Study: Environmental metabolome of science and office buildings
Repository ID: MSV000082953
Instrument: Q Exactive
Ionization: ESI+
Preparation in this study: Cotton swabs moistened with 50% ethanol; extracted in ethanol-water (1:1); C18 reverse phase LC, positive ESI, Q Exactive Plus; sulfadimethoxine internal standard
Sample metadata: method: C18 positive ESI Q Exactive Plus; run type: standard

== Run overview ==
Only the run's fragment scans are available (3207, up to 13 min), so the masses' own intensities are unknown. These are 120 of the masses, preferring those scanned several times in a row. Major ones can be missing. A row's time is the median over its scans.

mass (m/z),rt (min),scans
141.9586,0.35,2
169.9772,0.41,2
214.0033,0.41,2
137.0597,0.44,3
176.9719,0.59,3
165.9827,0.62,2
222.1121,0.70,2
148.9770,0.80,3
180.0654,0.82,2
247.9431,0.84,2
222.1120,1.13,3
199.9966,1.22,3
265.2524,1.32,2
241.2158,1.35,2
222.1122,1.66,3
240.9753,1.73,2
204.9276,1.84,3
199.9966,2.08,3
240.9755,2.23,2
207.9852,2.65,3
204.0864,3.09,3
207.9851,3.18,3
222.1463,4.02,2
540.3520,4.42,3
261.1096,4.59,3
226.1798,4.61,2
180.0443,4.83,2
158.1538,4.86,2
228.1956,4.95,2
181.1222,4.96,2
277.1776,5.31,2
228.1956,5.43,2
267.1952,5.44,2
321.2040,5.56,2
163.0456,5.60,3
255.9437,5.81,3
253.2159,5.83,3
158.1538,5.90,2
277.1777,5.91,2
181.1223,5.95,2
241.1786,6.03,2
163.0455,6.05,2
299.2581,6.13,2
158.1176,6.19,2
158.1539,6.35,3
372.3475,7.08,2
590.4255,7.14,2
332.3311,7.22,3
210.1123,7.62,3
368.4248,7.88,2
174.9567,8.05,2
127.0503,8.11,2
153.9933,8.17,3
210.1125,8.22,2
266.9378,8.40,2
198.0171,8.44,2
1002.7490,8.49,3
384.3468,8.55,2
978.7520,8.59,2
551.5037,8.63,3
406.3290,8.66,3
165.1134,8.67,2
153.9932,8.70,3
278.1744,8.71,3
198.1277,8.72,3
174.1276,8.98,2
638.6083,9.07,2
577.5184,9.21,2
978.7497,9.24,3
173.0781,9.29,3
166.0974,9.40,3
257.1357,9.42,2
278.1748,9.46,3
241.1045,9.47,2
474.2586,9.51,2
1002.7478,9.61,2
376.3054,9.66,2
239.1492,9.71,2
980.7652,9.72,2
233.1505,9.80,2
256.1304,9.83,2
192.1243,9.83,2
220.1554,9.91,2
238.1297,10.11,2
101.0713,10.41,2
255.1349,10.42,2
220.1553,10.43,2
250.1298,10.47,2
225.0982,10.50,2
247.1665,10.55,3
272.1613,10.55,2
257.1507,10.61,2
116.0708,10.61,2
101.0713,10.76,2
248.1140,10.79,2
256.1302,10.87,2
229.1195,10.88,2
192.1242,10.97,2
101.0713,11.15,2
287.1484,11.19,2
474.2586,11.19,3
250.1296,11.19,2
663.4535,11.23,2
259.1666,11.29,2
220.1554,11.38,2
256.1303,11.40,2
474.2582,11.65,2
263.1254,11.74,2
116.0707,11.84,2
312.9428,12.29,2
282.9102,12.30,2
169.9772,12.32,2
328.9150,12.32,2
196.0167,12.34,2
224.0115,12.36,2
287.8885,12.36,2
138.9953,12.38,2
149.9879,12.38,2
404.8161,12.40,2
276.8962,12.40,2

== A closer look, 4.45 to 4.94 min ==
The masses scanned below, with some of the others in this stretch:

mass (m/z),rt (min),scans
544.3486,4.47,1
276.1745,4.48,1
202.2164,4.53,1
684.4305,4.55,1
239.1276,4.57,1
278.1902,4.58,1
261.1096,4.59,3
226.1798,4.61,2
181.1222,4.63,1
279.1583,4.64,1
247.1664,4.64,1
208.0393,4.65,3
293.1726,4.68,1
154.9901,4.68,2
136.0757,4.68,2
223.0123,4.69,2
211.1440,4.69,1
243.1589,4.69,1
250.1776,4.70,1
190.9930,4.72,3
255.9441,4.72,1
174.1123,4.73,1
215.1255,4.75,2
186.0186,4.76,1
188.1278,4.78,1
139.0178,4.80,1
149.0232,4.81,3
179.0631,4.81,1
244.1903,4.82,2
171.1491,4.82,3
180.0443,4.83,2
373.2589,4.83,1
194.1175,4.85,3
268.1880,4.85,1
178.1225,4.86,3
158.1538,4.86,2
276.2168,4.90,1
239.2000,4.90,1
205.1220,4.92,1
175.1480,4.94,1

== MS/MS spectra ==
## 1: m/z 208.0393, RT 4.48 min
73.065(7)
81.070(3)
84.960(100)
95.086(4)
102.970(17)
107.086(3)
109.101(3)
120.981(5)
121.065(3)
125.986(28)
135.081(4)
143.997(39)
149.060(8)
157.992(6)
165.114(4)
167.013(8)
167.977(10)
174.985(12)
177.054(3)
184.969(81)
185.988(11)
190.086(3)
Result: Likely calcium adduct ion: CaC7H10N3O2+. Confidence 0.66.

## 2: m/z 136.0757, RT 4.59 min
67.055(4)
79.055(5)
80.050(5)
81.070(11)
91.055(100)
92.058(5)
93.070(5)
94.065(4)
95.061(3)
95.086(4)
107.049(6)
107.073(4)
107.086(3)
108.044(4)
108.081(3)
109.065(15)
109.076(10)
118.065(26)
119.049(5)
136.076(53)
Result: The ion is C8H10NO+. Confidence 1.00.
Peaks: 136.076 C8H10NO+ precursor | 119.049 C8H7O+ | 118.065 C8H8N+ | 109.065 C7H9O+ | 107.049 C7H7O+ | 94.065 C6H8N+ | 93.070 C7H9+ | 91.055 C7H7+ | 81.070 C6H9+ | 80.050 C5H6N+ | 79.055 C6H7+

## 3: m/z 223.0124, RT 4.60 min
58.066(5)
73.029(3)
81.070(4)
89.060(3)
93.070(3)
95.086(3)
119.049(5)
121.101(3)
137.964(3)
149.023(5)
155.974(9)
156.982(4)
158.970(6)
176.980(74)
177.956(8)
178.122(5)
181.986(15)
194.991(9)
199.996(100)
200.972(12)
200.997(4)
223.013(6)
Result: Likely inorganic or metal-containing ion. This scan alone may not settle the call. Confidence 0.78.

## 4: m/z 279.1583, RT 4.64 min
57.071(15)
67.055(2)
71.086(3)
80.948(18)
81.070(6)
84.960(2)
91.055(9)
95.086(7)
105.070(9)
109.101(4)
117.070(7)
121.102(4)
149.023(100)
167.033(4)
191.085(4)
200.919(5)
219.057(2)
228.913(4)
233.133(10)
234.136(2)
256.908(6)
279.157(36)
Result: C16H23O4+; most likely C16H22O4 as [M+H]+. No structure assigned. Confidence 0.91. Likely class: Benzene and substituted derivatives.
Peaks: 279.157 C16H23O4+ precursor | 149.023 C8H5O3+ | 117.070 C9H9+ | 105.070 C8H9+ | 95.086 C7H11+ | 91.055 C7H7+ | 81.070 C6H9+ | 57.071 C4H9+
Candidates for C16H22O4 [M+H]+, with the chance of each: Dibutyl phthalate, CCCCOC(=O)c1ccccc1C(=O)OCCCC: 13% | Diisobutyl phthalate, CC(C)COC(=O)c1ccccc1C(=O)OCC(C)C: 5% | O=C1CCC2(CC1)OOC1(O2)C2CC3CC(C2)CC1C3: 4% | MEHP, CCCCC(CC)COC(=O)c1ccccc1C(=O)O: 3% | something else: 75%

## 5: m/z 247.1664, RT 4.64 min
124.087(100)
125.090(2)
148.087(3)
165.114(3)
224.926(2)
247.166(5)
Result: Best ion formula, uncertain: C12H19N6+. Confidence 0.74.
Peaks: 247.166 C12H19N6+ precursor | 124.087 C6H10N3+

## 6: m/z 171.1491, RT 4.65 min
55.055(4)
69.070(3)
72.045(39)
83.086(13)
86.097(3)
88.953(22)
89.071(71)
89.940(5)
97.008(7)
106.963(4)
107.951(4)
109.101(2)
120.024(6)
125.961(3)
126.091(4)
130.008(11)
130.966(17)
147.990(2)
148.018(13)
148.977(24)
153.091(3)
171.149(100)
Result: The ion is C9H19N2O+. Confidence 0.96.
Peaks: 171.149 C9H19N2O+ precursor | 126.091 C7H12NO+ | 89.071 C3H9N2O+ | 83.086 C6H11+ | 72.045 C3H6NO+ | 55.055 C4H7+
Candidates for C9H18N2O [M+H]+, with the chance of each: 3-Cyclohexyl-1,1-dimethylurea, CN(C)C(=O)NC1CCCCC1: 37% | something else: 63%

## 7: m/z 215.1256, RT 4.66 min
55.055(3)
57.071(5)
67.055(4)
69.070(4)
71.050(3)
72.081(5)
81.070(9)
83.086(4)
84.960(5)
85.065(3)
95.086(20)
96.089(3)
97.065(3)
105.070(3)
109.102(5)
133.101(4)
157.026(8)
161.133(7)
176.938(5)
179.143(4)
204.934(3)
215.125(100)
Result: Best ion formula, uncertain: C9H20NaO4+. This spectrum alone may not be enough to confirm it. Confidence 0.62.
Peaks: 215.125 C9H20NaO4+ precursor | 109.102 C8H13+ | 105.070 C8H9+ | 97.065 C6H9O+ | 95.086 C7H11+ | 85.065 C5H9O+ | 83.086 C6H11+ | 81.070 C6H9+ | 71.050 C4H7O+ | 69.070 C5H9+ | 67.055 C5H7+ | 57.071 C4H9+ | 55.055 C4H7+

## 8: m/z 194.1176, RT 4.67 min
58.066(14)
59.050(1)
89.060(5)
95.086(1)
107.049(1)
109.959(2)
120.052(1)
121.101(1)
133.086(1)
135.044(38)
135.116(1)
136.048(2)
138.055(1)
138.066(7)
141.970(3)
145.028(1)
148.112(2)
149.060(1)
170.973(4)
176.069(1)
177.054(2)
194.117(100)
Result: The ion is C11H16NO2+. Confidence 0.97.
Peaks: 194.117 C11H16NO2+ precursor | 148.112 C10H14N+ | 135.044 C8H7O2+ | 58.066 C3H8N+

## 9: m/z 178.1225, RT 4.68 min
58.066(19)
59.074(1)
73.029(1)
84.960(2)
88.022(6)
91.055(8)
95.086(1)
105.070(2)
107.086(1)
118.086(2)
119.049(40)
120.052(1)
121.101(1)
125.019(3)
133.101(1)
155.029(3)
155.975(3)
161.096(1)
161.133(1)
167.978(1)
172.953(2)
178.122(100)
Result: The ion is C11H16NO+. Confidence 1.00.
Peaks: 178.122 C11H16NO+ precursor | 119.049 C8H7O+ | 105.070 C8H9+ | 91.055 C7H7+ | 58.066 C3H8N+
Candidates for C11H16NO [M]+, with the chance of each: (3-formylphenyl)methyl-trimethylazanium, C[N+](C)(C)Cc1cccc(C=O)c1: 34% | (2-formylphenyl)methyl-trimethylazanium, C[N+](C)(C)Cc1ccccc1C=O: 27% | trimethyl(phenacyl)azanium, C[N+](C)(C)CC(=O)c1ccccc1: 16% | (4-formylphenyl)methyl-trimethylazanium, C[N+](C)(C)Cc1ccc(C=O)cc1: 4% | something else: 19%

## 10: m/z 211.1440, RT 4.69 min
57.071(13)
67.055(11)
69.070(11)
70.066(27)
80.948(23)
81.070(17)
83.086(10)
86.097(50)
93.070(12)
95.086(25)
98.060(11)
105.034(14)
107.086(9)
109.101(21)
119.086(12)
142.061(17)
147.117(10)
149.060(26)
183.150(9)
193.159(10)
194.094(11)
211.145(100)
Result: Best ion formula, uncertain: C11H19N2O2+. Confidence 0.83.
Peaks: 211.145 C11H19N2O2+ precursor | 183.150 C10H19N2O+ | 119.086 C9H11+ | 109.101 C8H13+ | 107.086 C8H11+ | 105.034 C7H5O+ | 98.060 C5H8NO+ | 95.086 C7H11+ | 93.070 C7H9+ | 86.097 C5H12N+ | 83.086 C6H11+ | 81.070 C6H9+ | 70.066 C4H8N+ | 69.070 C5H9+ | 67.055 C5H7+ | 57.071 C4H9+

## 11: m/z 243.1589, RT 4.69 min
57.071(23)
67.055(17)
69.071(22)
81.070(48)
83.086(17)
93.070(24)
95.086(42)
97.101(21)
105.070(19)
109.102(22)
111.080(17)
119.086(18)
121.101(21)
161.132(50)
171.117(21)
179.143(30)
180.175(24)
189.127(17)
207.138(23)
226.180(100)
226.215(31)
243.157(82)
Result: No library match. Formula: undetermined. Precursor loses 2 H2O to 207.138, 3 H2O to 189.127, CH2O2 + H2O to 179.143, C6H10O4 to 97.101. Fragments with one fitting formula: 121.101 C9H13+, 111.080 C7H11O+, 109.102 C8H13+, 97.101 C7H13+, 95.086 C7H11+, 93.070 C7H9+, 83.086 C6H11+, 81.070 C6H9+, 69.071 C5H9+, 67.055 C5H7+.

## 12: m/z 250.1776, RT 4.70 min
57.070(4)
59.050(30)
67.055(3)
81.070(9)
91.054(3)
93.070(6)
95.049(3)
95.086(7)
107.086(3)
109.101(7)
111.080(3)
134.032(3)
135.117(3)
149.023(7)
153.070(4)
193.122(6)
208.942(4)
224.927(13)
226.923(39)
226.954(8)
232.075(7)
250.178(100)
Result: The ion is C13H25NNaO2+. This ion alone may not settle the call.

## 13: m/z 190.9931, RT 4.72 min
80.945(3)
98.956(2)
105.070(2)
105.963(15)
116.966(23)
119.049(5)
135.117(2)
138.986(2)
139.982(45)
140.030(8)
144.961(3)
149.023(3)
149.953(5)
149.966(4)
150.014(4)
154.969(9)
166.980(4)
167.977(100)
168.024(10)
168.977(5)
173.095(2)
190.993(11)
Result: Likely inorganic or metal-containing ion. Confidence 0.80.

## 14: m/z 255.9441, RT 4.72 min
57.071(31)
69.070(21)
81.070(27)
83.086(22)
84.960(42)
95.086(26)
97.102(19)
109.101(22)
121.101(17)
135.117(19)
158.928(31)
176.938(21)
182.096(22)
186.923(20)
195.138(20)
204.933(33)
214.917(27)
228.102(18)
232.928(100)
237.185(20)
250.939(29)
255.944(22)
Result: Likely inorganic or metal-containing ion. This scan alone may not settle the call. Confidence 0.78.

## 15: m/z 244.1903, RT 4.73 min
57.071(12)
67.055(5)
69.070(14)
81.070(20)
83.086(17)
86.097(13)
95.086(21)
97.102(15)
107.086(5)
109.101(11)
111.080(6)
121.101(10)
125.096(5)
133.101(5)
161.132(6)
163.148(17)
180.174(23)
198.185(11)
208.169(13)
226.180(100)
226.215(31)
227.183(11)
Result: C13H26NO3+; most likely C13H25NO3 as [M+H]+. No structure assigned. Confidence 0.95. Likely class: Fatty Acyls.
Peaks: 226.180 C13H24NO2+ | 208.169 C13H22NO+ | 198.185 C12H24NO+ | 180.174 C12H22N+ | 163.148 C12H19+ | 161.132 C12H17+ | 133.101 C10H13+ | 125.096 C8H13O+ | 121.101 C9H13+ | 111.080 C7H11O+ | 109.101 C8H13+ | 107.086 C8H11+ | 97.102 C7H13+ | 95.086 C7H11+ | 86.097 C5H12N+ | 83.086 C6H11+ | 81.070 C6H9+ | 69.070 C5H9+ | 67.055 C5H7+ | 57.071 C4H9+
Candidates for C13H25NO3 [M+H]+, with the chance of each: 13-amino-13-oxotridecanoic acid, NC(=O)CCCCCCCCCCCC(=O)O (in silico): 21% | something else: 79%

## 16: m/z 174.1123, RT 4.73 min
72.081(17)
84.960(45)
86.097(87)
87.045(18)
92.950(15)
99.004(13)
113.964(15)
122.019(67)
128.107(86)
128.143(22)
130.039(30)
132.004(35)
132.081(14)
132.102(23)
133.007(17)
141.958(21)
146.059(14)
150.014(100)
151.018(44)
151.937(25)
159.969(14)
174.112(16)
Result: C8H16NO3+; most likely C8H15NO3 as [M+H]+. No structure assigned.

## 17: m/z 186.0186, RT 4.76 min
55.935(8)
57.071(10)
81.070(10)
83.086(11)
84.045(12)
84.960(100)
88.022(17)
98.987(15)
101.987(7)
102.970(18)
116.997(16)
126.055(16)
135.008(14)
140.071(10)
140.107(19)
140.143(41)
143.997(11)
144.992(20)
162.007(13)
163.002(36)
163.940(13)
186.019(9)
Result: Likely calcium adduct ion: CaC4H8N3O3+. Confidence 0.55.

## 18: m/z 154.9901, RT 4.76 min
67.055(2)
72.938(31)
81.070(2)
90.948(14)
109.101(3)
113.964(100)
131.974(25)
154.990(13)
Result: Likely inorganic or metal-containing ion. Confidence 0.80.

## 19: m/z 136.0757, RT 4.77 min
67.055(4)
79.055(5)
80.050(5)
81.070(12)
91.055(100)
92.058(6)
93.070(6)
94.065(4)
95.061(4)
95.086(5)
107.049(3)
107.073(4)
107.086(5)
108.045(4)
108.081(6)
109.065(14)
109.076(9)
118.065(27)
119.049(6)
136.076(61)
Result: The ion is C8H10NO+. Confidence 1.00.
Peaks: 136.076 C8H10NO+ precursor | 119.049 C8H7O+ | 118.065 C8H8N+ | 109.065 C7H9O+ | 108.081 C7H10N+ | 108.045 C6H6NO+ | 93.070 C7H9+ | 91.055 C7H7+ | 81.070 C6H9+ | 80.050 C5H6N+ | 79.055 C6H7+ | 67.055 C5H7+

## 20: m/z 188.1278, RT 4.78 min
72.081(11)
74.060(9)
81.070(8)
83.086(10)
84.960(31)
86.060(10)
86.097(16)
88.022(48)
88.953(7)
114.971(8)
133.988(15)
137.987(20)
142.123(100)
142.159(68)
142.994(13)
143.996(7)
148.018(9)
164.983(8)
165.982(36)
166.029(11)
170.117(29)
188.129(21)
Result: C9H18NO3+; most likely C9H17NO3 as [M+H]+. No structure assigned.

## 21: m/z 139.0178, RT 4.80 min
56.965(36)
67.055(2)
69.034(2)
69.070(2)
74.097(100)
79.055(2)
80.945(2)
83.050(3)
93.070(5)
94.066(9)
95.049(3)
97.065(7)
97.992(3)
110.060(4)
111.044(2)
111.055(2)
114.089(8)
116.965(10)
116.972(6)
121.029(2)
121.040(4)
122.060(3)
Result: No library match. Formula: undetermined.

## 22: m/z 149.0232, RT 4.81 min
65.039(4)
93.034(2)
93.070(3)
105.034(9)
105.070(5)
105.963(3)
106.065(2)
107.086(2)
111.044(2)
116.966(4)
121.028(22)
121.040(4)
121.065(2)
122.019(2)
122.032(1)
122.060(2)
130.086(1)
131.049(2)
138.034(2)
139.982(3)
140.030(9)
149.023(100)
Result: The ion is C8H5O3+. May be an in-source fragment. Confidence 1.00.
Peaks: 149.023 C8H5O3+ precursor | 121.028 C7H5O2+ | 105.034 C7H5O+ | 93.034 C6H5O+ | 65.039 C5H5+

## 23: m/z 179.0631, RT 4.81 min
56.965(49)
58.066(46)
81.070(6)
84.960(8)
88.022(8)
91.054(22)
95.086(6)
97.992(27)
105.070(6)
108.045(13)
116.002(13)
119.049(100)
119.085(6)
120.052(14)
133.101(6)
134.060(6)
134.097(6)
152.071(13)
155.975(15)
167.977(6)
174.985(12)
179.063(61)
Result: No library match. Formula: undetermined. Fragments with one fitting formula: 119.085 C9H11+, 105.070 C8H9+, 91.054 C7H7+.

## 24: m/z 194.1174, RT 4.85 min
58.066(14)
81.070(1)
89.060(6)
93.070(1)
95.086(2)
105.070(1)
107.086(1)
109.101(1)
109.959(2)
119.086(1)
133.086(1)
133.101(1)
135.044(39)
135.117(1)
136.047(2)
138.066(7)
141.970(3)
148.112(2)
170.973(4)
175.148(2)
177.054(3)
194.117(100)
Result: The ion is C11H16NO2+. Confidence 0.97.
Peaks: 194.117 C11H16NO2+ precursor | 148.112 C10H14N+ | 135.044 C8H7O2+ | 95.086 C7H11+ | 58.066 C3H8N+

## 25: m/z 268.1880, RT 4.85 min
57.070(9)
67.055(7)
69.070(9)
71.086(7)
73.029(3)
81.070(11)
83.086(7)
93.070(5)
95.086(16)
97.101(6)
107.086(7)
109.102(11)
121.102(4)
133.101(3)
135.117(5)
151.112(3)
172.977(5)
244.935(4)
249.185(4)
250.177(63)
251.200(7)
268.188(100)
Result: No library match. Ranked ion formulas (unconfirmed): C13H27NNaO3+, score 0.34. Precursor loses H2O to 250.177. Fragments with one fitting formula: 97.101 C7H13+, 83.086 C6H11+, 71.086 C5H11+, 69.070 C5H9+, 67.055 C5H7+, 57.070 C4H9+.

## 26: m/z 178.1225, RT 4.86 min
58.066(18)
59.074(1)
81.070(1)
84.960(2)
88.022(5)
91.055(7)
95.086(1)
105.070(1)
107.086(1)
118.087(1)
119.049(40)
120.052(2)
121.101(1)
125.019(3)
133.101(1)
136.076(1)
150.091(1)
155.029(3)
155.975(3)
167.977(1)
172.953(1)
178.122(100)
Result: The ion is C11H16NO+. Confidence 1.00.
Peaks: 178.122 C11H16NO+ precursor | 119.049 C8H7O+ | 91.055 C7H7+ | 58.066 C3H8N+
Candidates for C11H16NO [M]+, with the chance of each: (3-formylphenyl)methyl-trimethylazanium, C[N+](C)(C)Cc1cccc(C=O)c1: 34% | (2-formylphenyl)methyl-trimethylazanium, C[N+](C)(C)Cc1ccccc1C=O: 27% | trimethyl(phenacyl)azanium, C[N+](C)(C)CC(=O)c1ccccc1: 16% | (4-formylphenyl)methyl-trimethylazanium, C[N+](C)(C)Cc1ccc(C=O)cc1: 4% | something else: 19%

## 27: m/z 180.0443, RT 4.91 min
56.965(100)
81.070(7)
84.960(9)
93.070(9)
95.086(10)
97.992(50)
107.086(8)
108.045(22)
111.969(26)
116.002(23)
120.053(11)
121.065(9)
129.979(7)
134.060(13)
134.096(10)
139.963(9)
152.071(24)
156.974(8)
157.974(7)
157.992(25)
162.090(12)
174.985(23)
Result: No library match. Formula: undetermined.

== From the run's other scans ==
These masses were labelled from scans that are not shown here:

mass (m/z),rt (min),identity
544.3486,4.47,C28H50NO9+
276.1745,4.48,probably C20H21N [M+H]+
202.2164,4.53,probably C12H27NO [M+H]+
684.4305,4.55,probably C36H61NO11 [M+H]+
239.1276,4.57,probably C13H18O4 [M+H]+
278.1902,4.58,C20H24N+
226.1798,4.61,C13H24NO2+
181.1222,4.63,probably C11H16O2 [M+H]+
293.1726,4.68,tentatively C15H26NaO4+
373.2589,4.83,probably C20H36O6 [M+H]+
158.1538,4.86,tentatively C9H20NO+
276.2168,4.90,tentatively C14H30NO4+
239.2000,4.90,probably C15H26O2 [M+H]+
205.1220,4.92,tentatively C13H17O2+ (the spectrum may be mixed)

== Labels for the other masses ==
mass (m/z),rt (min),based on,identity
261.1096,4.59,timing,probably [M+Na]+ of the molecule that gives 239.1276 (C13H18O4)
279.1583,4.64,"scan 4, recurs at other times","probably C16H22O4 [M+H]+ (perhaps background, or a peak's tail)"
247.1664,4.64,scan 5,tentatively C12H19N6+
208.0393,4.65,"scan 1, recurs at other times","probably a calcium adduct ion (perhaps background, or a peak's tail)"
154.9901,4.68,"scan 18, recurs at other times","probably an inorganic or metal-containing ion (perhaps background, or a peak's tail)"
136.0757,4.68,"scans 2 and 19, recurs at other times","C8H10NO+ (perhaps background, or a peak's tail)"
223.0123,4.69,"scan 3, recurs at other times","probably an inorganic or metal-containing ion (perhaps background, or a peak's tail)"
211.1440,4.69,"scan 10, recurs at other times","tentatively C11H19N2O2+ (perhaps background, or a peak's tail)"
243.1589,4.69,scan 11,unknown
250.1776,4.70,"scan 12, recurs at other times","probably C13H25NNaO2+ (perhaps background, or a peak's tail)"
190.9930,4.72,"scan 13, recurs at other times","probably an inorganic or metal-containing ion (perhaps background, or a peak's tail)"
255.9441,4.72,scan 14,probably an inorganic or metal-containing ion
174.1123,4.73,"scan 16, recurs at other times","probably C8H15NO3 [M+H]+ (perhaps background, or a peak's tail)"
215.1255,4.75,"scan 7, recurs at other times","tentatively C9H20NaO4+ (perhaps background, or a peak's tail)"
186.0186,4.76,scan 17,probably a calcium adduct ion
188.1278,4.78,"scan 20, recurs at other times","probably C9H17NO3 [M+H]+ (perhaps background, or a peak's tail)"
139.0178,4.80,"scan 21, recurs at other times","unknown (perhaps background, or a peak's tail)"
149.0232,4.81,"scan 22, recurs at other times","C8H5O3+ (perhaps background, or a peak's tail)"
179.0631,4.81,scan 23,unknown
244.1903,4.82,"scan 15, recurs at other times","probably C13H25NO3 [M+H]+ (perhaps background, or a peak's tail)"
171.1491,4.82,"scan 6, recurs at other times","C9H19N2O+ (perhaps background, or a peak's tail)"
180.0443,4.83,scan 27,unknown
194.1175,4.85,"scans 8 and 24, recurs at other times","C11H16NO2+ (perhaps background, or a peak's tail)"
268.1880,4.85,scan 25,unknown
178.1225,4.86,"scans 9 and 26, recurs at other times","C11H16NO+ (perhaps background, or a peak's tail)"
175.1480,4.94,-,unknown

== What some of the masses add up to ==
- At 4.57 min, 2 masses probably come from one molecule, C13H18O4: 239.1276 [M+H]+ and 261.1096 [M+Na]+.